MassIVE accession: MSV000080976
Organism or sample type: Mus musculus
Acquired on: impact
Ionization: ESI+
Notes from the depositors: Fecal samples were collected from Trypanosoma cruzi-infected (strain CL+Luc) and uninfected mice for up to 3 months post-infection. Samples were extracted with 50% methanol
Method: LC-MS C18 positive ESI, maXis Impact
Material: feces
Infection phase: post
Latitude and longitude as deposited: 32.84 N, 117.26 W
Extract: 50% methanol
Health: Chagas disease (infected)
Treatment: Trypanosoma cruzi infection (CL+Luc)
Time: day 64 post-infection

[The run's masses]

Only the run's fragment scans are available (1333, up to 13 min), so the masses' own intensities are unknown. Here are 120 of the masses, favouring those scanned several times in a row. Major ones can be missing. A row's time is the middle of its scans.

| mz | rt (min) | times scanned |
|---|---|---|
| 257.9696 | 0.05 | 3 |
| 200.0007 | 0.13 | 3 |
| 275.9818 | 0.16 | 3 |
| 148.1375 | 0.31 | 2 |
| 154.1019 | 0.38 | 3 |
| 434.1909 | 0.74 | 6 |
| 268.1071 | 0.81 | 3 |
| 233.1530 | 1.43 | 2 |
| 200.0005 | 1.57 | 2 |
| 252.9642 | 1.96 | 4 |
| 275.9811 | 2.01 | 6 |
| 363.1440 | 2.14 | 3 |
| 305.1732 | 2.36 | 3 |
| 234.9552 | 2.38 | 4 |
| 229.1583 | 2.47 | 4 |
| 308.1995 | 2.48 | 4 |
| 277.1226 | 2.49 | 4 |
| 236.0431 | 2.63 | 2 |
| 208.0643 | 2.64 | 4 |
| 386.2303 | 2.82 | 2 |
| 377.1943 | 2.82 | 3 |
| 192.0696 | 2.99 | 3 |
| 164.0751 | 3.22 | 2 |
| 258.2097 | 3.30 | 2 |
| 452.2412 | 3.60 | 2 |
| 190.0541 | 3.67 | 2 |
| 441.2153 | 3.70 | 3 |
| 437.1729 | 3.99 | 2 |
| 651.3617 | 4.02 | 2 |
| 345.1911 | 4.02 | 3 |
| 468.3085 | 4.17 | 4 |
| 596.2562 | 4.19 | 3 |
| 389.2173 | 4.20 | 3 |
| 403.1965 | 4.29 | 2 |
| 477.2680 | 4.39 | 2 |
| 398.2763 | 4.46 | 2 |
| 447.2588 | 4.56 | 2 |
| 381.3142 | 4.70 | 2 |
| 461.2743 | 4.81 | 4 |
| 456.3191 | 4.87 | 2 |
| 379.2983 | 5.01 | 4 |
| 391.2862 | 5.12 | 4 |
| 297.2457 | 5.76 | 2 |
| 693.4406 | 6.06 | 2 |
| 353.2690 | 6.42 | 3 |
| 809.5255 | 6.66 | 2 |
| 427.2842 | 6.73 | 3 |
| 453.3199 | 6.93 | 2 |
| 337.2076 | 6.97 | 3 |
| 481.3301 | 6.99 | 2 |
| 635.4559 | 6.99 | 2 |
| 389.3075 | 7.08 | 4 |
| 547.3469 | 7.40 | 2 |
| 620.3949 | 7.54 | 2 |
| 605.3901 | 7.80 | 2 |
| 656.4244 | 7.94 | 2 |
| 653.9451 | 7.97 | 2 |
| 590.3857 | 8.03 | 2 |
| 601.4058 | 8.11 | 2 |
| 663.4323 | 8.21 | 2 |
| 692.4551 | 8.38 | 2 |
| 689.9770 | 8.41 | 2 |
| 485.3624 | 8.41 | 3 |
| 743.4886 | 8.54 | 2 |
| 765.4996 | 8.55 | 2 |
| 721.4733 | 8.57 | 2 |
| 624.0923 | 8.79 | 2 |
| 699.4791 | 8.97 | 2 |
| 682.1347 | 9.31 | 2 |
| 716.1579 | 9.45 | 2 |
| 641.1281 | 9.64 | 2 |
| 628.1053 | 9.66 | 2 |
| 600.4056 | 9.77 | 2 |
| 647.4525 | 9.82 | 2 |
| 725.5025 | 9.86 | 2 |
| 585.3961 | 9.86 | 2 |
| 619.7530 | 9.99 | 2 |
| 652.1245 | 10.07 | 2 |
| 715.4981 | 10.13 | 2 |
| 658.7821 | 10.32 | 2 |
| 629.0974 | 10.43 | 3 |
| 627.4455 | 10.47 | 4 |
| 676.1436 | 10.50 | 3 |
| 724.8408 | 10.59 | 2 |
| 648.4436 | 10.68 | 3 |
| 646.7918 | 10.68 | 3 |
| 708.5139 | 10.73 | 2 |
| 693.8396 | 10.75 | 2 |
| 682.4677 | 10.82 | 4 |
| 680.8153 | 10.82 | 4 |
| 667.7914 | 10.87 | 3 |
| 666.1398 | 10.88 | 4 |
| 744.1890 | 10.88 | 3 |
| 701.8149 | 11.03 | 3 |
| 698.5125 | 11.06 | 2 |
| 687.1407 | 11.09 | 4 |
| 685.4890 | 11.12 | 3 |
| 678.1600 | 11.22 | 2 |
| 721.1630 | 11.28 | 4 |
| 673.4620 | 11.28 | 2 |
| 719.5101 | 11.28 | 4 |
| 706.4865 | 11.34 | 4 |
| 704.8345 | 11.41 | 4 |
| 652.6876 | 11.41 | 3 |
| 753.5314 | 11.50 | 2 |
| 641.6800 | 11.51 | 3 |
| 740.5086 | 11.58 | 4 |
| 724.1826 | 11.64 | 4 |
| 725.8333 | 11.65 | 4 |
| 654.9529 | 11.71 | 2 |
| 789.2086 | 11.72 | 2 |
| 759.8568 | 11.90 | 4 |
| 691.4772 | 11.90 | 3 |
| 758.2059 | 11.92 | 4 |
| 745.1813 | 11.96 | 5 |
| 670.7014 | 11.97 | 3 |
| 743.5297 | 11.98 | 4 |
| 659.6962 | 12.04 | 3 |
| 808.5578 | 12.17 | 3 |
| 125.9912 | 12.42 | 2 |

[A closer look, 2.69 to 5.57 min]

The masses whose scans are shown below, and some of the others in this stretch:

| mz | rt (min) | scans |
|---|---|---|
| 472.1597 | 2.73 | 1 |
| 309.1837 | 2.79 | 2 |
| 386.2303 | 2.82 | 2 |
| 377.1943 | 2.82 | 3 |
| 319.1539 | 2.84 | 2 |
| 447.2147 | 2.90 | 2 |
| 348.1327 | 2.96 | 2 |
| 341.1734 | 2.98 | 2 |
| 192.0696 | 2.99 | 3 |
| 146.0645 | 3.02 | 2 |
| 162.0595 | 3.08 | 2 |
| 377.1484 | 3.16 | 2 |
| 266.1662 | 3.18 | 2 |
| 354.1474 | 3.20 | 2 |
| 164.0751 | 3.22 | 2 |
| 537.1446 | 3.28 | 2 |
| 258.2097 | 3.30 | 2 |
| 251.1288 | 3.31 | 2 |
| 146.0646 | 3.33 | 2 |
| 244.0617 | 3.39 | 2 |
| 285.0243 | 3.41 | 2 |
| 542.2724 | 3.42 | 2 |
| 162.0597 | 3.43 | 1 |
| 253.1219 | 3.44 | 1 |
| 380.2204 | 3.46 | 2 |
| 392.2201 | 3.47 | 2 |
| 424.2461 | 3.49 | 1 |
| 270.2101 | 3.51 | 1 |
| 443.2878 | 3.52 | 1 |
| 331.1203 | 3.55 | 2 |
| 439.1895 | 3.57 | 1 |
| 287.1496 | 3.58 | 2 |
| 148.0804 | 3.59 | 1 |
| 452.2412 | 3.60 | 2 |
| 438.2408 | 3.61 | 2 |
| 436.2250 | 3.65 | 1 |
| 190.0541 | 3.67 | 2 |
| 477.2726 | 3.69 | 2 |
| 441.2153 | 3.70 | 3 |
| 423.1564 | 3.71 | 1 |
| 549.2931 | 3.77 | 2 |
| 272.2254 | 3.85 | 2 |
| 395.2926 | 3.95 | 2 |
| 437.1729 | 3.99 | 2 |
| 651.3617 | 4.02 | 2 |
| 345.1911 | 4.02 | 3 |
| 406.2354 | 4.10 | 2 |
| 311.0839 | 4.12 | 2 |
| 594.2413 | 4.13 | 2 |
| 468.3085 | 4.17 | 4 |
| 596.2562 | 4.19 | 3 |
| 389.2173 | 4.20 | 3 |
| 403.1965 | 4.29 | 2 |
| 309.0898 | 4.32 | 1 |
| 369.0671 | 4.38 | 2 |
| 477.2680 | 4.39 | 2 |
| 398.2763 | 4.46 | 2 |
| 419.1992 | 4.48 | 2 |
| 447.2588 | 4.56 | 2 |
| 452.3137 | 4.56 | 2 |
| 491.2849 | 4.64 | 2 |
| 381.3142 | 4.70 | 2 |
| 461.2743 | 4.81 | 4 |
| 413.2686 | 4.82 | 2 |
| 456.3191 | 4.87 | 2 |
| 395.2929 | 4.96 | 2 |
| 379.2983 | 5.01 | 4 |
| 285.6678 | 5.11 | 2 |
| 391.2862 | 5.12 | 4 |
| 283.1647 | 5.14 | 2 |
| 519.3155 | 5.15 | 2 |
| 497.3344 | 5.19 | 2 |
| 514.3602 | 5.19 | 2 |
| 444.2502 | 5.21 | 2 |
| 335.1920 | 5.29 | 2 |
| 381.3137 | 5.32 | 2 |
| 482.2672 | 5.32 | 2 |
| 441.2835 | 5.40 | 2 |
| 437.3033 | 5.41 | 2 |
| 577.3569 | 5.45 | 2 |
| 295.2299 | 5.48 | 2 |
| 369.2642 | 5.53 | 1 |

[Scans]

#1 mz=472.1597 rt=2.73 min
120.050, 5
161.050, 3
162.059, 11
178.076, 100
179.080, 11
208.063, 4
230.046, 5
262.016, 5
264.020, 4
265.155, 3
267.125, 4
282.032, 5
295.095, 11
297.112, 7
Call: Tentatively 10-Formyldihydrofolate, Nc1nc2c(c(=O)[nH]1)N=C(CN(C=O)c1ccc(C(=O)NC(CCC(=O)O)C(=O)O)cc1)CN2 (C20H21N7O7, [M+H]+). Confidence 0.52. Likely class: Carboxylic acids and derivatives.
Ranked candidates for C20H21N7O7 [M+H]+: 0.52 10-Formyldihydrofolate, Nc1nc2c(c(=O)[nH]1)N=C(CN(C=O)c1ccc(C(=O)NC(CCC(=O)O)C(=O)O)cc1)CN2; 0.05 Nc1nc2c(c(=O)[nH]1)N=C(CNc1ccc(C(=O)NC(CCC(=O)OC=O)C(=O)O)cc1)CN2; 0.43 not listed

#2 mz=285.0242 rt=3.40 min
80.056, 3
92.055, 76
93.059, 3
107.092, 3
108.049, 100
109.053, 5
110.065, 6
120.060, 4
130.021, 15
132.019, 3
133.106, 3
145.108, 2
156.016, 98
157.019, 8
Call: [M+H]+ of C10H9ClN4O2S, probably Sulfachloropyridazine, Nc1ccc(S(=O)(=O)Nc2ccc(Cl)nn2)cc1. Much of the strong signal is not assigned to this ion.

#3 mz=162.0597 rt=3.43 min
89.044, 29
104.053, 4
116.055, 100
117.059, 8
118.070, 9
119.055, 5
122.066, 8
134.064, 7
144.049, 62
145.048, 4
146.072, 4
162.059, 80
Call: Composition C6H12NO2S+; not identified further. This scan alone may not settle the call. Confidence 0.91.
Annotated peaks: 116.055: C5H10NS+ loss of CH2O2; 118.070: C5H12NS+ loss of CO2; 119.055: C5H11OS+ loss of HNCO; 134.064: C5H12NOS+ loss of CO; 144.049: C6H10NOS+ loss of H2O; 162.059: C6H12NO2S+ precursor

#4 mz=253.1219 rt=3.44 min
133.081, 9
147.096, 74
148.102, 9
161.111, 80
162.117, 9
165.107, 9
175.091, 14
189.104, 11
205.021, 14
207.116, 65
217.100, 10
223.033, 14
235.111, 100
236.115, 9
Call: Tentative composition C12H17N2O4+. This ion alone may not settle the call. Much of the strong signal is not assigned to this ion.

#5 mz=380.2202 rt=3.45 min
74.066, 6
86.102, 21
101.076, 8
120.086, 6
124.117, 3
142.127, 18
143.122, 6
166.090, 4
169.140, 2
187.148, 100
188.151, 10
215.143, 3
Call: Likely formula C19H29N3O5 ([M+H]+, ion C19H30N3O5+). Confidence 0.92. Likely class: Polypeptides.
Ranked candidates for C19H29N3O5 [M+H]+: 0.12 Thr-Leu-Phe, CC(C)CC(NC(=O)C(N)C(C)O)C(=O)NC(Cc1ccccc1)C(=O)O; 0.11 Thr-Ile-Phe, CCC(C)C(NC(=O)C(N)C(C)O)C(=O)NC(Cc1ccccc1)C(=O)O; 0.77 not listed
Annotated peaks: 187.148: C14H19+

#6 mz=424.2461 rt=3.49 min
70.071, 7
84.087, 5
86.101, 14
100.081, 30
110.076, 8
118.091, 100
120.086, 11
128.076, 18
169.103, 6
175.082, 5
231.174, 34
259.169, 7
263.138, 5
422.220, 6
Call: Composition C21H34N3O6+; not identified further. This scan alone may not settle the call. Much of the strong signal is not assigned to this ion.

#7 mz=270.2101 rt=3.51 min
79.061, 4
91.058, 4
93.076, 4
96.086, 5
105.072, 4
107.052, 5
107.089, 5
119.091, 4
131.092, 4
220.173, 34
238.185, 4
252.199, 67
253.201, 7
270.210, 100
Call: Precursor loses H2O to 252.199. Candidate ion formulas, none certain: C15H28NO3+ 0.75. If right, neutral C15H27NO3, [M+H]+. Under C15H28NO3+: fragment formulas: 252.199 C15H26NO2+, 220.173 C14H22NO+, 105.072 C8H9+.

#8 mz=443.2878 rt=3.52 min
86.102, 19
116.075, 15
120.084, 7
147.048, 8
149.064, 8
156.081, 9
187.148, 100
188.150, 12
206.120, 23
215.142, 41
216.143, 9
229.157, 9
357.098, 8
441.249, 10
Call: Likely formula C21H38N4O6 ([M+H]+, ion C21H39N4O6+). This scan alone may not settle the call. Confidence 0.71.
Annotated peaks: 156.081: C11H10N+; 187.148: C14H19+; 206.120: C12H16NO2+; 215.142: C10H19N2O3+; 229.157: C11H21N2O3+

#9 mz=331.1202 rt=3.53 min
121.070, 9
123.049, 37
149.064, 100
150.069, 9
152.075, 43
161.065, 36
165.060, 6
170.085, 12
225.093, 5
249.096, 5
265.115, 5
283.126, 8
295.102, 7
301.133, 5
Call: Tentative composition C18H19O6+. This scan alone may not settle the call. Much of the strong signal is not assigned to this ion.

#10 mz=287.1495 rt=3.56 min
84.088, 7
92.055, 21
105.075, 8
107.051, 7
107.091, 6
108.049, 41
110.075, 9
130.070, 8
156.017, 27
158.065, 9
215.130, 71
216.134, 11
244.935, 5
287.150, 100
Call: Tentative composition C12H24NaO6+. This scan alone may not settle the call.

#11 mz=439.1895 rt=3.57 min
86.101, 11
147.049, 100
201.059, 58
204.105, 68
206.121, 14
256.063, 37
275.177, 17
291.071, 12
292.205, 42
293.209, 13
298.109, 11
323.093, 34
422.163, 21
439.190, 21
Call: Tentative composition C24H27N2O6+. This scan alone may not settle the call.

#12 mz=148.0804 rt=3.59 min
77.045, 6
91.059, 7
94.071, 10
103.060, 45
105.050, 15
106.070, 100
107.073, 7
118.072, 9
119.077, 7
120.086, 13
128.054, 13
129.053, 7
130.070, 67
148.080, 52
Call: Likely formula C6H13NOS ([M+H]+, ion C6H14NOS+). This scan alone may not settle the call. Confidence 0.71.
Annotated peaks: 91.059: C4H11S+ loss of C2H3NO; 103.060: C5H11S+ loss of CH3NO; 106.070: C4H12NS+ loss of C2H2O; 120.086: C5H14NS+ loss of CO; 130.070: C6H12NS+ loss of H2O; 148.080: C6H14NOS+ precursor

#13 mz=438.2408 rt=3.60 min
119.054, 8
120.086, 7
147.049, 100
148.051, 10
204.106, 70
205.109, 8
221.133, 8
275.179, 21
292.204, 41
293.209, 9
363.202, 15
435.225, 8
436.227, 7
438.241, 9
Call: Composition C25H32N3O4+; not identified further. This scan alone may not settle the call. Much of the strong signal is not assigned to this ion.

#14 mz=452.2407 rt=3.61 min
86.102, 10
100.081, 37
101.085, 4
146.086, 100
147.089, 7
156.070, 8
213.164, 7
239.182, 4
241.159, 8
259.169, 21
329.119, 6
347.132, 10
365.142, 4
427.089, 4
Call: Likely formula C22H33N3O7 ([M+H]+, ion C22H34N3O7+). Confidence 0.85. Likely class: Carboxylic acids and derivatives.
Annotated peaks: 213.164: C16H21+

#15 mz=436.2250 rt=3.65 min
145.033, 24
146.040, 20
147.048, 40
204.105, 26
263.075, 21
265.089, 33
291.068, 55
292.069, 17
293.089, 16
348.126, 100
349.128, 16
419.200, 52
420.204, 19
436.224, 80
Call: Likely formula C25H29N3O4 ([M+H]+, ion C25H30N3O4+). Confidence 0.85.
Ranked candidates for C25H29N3O4 [M+H]+: 0.18 Cadabicine, O=C1C=Cc2ccc(O)c(c2)Oc2ccc(cc2)C=CC(=O)NCCCNCCCCN1; 0.08 O=C1C=Cc2ccc(cc2)Oc2cc(ccc2O)C=CC(=O)NCCCNCCCCN1 (in silico); 0.74 not listed
Annotated peaks: 265.089: C17H13O3+; 291.068: C18H11O4+; 348.126: C21H18NO4+ loss of C4H12N2; 419.200: C25H27N2O4+ loss of NH3; 436.224: C25H30N3O4+ precursor

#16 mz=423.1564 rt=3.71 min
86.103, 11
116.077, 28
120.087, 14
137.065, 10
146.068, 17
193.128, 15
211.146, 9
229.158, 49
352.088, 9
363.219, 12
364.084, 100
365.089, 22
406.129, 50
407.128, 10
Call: Precursor loses NH3 to 406.129, C3H9N to 364.084. Candidate ion formulas, none certain: C23H23N2O6+ 0.56; C15H27N4O8S+ 0.17. Under C23H23N2O6+: fragment formulas: 407.128 C22H19N2O6+, 406.129 C23H20NO6+, 364.084 C20H14NO6+.

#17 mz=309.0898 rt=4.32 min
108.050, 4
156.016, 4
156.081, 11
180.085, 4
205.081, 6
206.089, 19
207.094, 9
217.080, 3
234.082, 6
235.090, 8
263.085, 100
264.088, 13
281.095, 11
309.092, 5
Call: [M+H]+ of C17H12N2O4, probably Flazin, O=C(O)c1cc2c([nH]c3ccccc32)c(-c2ccc(CO)o2)n1. Confidence 0.80. Likely class: Harmala alkaloids.
Ranked candidates for C17H12N2O4 [M+H]+: 0.80 Flazin, O=C(O)c1cc2c([nH]c3ccccc32)c(-c2ccc(CO)o2)n1; 0.20 not listed
Annotated peaks: 156.081: C11H10N+; 235.090: C15H11N2O+ loss of C2H2O3; 263.085: C16H11N2O2+ loss of CH2O2; 281.095: C16H13N2O3+ loss of CO; 309.092: C17H13N2O4+ precursor

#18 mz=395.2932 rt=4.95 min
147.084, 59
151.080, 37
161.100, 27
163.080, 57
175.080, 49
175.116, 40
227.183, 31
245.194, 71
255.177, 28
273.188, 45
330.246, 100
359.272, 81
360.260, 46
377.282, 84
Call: Composition C22H39N2O4+; not identified further. This scan alone may not settle the call. Much of the strong signal is not assigned to this ion.

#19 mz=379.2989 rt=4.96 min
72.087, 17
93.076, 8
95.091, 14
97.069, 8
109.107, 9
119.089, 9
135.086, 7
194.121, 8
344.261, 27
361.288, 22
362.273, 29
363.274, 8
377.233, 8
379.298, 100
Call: Tentative composition C22H39N2O3+. This scan alone may not settle the call.

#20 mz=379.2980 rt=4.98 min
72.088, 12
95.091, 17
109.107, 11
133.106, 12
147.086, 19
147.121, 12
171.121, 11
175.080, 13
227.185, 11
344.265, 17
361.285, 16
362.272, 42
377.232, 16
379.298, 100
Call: Tentative composition C22H39N2O3+.

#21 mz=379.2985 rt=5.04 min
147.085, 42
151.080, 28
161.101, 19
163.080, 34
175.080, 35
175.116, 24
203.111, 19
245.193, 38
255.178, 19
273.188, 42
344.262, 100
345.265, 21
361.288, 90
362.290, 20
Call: Tentative composition C22H39N2O3+. This scan alone may not settle the call. Much of the strong signal is not assigned to this ion.

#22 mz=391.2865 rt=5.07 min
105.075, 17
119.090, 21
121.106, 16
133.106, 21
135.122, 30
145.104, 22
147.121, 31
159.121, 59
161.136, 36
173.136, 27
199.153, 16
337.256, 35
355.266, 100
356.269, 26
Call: Composition C24H39O4+; not identified further. This scan alone may not settle the call. Much of the strong signal is not assigned to this ion.

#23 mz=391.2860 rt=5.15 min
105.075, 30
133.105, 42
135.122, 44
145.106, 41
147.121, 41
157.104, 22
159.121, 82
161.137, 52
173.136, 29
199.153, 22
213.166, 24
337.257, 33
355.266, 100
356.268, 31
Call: Composition C24H39O4+; not identified further. This scan alone may not settle the call. Much of the strong signal is not assigned to this ion.

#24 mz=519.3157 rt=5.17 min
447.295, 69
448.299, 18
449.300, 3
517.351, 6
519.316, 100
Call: Likely formula C24H48O10 ([M+Na]+, ion C24H48NaO10+). Confidence 0.85. Likely class: Carboxylic acids and derivatives.
Ranked candidates for C24H48O10 [M+Na]+: 0.22 CC(O)COC(C)COC(C)COC(C)COC(C)COC(C)COC(C)COCCC(=O)O; 0.04 CC(O)COC(C)COC(C)COC(C)COC(C)COC(C)COC(C)COC(C)C(=O)O (in silico); 0.03 CCCCCCCOCCOCCOCCOCCOCCOCCOCCOCCC(=O)O; 0.03 CC(CO)OCC(C)OCC(C)OCC(C)OCC(C)OCC(C)OCC(C)OCCC(=O)O (in silico); 0.68 not listed

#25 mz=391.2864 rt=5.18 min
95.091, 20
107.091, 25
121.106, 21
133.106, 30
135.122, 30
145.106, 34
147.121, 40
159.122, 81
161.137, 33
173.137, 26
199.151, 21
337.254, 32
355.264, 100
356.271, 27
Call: Composition C24H39O4+; not identified further. This scan alone may not settle the call. Much of the strong signal is not assigned to this ion.

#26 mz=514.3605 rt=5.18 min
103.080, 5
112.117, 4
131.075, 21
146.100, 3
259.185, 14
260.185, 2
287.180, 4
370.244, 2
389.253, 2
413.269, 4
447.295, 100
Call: Elutes with scan 24, and together they fit one molecule, C24H48O10, as [M+Na]+ there and [M+NH4]+ here. So this ion is probably C24H52NO10+.
Annotated peaks: 447.295: C23H43O8+

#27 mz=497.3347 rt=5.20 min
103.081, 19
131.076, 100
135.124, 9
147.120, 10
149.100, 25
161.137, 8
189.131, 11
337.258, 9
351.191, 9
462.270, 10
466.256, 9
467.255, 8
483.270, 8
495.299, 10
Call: Elutes with scan 24, and together they fit one molecule, C24H48O10, as [M+Na]+ there and [M+H]+ here. So this ion is probably C24H49O10+.

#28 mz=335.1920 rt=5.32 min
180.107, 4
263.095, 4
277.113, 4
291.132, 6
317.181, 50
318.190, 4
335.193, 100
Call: Precursor loses H2O to 317.181. Candidate ion formulas, none certain: C17H27N4OS+ 0.13.

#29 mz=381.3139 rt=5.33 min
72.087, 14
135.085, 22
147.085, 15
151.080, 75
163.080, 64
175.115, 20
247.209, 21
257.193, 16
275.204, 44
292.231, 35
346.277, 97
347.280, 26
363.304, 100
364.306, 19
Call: Tentative composition C22H41N2O3+. This scan alone may not settle the call.

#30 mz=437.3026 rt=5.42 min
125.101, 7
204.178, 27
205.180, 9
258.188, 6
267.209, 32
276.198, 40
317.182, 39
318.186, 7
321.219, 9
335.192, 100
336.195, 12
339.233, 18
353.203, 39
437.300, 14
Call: Tentative composition C27H42NaO3+. This ion alone may not settle the call. Much of the strong signal is not assigned to this ion.

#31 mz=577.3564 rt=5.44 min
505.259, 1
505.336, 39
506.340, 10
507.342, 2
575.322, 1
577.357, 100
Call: Likely formula C27H54O11 ([M+Na]+, ion C27H54NaO11+). Confidence 0.88. Likely class: Organooxygen compounds. This ion alone may not settle the call.

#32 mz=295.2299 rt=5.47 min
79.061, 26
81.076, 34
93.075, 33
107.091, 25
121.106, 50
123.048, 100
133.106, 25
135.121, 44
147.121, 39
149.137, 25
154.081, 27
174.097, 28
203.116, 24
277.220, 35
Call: Precursor loses H2O to 277.220.

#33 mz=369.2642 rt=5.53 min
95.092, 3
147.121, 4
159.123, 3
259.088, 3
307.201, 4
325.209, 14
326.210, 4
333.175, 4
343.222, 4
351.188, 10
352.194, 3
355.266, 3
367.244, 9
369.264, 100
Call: Tentative composition C21H37O5+. This ion alone may not settle the call.

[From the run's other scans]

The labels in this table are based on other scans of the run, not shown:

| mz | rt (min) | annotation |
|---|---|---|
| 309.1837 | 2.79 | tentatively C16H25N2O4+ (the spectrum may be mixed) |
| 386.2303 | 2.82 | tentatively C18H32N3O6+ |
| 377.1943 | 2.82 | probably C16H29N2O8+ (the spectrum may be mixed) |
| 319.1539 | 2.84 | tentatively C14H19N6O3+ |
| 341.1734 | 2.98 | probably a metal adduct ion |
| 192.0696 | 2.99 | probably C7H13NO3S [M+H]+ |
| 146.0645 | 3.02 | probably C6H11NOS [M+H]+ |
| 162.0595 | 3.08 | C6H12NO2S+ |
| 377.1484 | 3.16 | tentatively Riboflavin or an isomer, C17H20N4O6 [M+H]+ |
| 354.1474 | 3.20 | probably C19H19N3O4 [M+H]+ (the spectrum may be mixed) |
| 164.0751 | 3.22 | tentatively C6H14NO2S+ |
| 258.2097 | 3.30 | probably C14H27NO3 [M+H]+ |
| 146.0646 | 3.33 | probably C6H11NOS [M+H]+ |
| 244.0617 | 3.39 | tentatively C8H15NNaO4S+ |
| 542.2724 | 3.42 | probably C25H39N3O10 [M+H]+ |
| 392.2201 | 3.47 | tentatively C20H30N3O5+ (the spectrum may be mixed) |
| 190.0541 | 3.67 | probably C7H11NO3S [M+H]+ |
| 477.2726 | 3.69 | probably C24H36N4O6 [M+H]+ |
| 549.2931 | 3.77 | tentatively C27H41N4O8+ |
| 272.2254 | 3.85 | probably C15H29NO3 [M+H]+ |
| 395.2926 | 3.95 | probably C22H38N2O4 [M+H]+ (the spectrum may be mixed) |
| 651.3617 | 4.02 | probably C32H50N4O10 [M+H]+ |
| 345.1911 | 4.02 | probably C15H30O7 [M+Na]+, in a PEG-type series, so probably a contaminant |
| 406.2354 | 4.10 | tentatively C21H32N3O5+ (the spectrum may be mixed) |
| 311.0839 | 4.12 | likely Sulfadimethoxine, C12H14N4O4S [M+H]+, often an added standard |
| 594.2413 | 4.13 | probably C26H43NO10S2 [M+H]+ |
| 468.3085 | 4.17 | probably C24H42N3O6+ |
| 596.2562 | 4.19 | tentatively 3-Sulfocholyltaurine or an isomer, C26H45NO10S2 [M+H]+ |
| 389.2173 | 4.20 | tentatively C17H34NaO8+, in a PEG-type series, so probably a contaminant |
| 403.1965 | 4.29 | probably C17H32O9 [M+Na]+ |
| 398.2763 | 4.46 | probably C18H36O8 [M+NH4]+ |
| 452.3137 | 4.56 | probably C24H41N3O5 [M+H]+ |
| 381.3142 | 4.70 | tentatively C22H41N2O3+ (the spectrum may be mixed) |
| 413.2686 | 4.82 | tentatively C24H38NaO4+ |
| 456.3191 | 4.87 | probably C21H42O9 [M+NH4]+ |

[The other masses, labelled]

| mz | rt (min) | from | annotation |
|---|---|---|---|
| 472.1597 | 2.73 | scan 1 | tentatively 10-Formyldihydrofolate, C20H21N7O7 [M+H]+ |
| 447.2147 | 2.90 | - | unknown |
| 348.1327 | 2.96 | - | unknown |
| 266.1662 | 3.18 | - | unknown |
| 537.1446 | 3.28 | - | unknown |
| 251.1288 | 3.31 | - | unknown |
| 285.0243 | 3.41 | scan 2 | likely Sulfachloropyridazine, C10H9ClN4O2S [M+H]+ (the spectrum may be mixed), often an added standard |
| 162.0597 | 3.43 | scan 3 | probably C6H12NO2S+ |
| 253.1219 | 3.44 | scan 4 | tentatively C12H17N2O4+ (the spectrum may be mixed) |
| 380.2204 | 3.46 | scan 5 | probably C19H29N3O5 [M+H]+ |
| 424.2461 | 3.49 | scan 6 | probably C21H34N3O6+ (the spectrum may be mixed) |
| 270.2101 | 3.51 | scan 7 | unknown |
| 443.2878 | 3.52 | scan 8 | probably C21H38N4O6 [M+H]+ |
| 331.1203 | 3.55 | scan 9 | tentatively C18H19O6+ (the spectrum may be mixed) |
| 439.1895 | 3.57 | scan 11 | tentatively C24H27N2O6+ |
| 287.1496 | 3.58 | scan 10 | tentatively C12H24NaO6+ |
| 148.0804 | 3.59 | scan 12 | probably C6H13NOS [M+H]+ |
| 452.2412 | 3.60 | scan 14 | probably C22H33N3O7 [M+H]+ |
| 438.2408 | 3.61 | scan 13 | probably C25H32N3O4+ (the spectrum may be mixed) |
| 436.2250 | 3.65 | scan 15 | probably C25H29N3O4 [M+H]+ |
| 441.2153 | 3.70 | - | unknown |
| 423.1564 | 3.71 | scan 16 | unknown |
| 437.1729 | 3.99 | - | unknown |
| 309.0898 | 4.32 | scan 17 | likely Flazin, C17H12N2O4 [M+H]+ |
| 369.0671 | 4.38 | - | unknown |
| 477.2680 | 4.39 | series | likely an ethoxylated polymer, one of a series with steps of C2H4O |
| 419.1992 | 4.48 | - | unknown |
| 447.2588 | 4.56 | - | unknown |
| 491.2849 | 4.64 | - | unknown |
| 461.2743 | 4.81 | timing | probably [M+Na]+ of the molecule that gives 456.3191 (C21H42O9) |
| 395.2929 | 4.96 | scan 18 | probably C22H39N2O4+ (the spectrum may be mixed) |
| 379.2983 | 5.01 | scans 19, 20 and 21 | tentatively C22H39N2O3+ |
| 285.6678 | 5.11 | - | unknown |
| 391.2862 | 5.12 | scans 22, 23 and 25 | probably C24H39O4+ (the spectrum may be mixed) |
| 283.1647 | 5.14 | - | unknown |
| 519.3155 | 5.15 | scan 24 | probably C24H48O10 [M+Na]+ |
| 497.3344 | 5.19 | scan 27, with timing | probably [M+H]+ of the molecule that gives 519.3155 (C24H48O10) |
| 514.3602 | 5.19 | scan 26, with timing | probably [M+NH4]+ of the molecule that gives 519.3155 (C24H48O10) |
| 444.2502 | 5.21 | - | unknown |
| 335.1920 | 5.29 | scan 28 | unknown |
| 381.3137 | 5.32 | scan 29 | tentatively C22H41N2O3+ |
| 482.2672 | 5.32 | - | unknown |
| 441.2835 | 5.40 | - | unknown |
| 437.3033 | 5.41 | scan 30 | tentatively C27H42NaO3+ (the spectrum may be mixed) |
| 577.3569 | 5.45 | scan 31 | probably C27H54O11 [M+Na]+ |
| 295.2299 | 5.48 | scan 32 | unknown |
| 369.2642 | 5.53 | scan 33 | tentatively C21H37O5+ |

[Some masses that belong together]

- At 4.87 min, 2 masses probably come from one molecule, C21H42O9: 456.3191 [M+NH4]+ and 461.2743 [M+Na]+.
- At 5.15 min, 3 masses probably come from one molecule, C24H48O10: 519.3155 [M+Na]+, 497.3344 [M+H]+ and 514.3602 [M+NH4]+.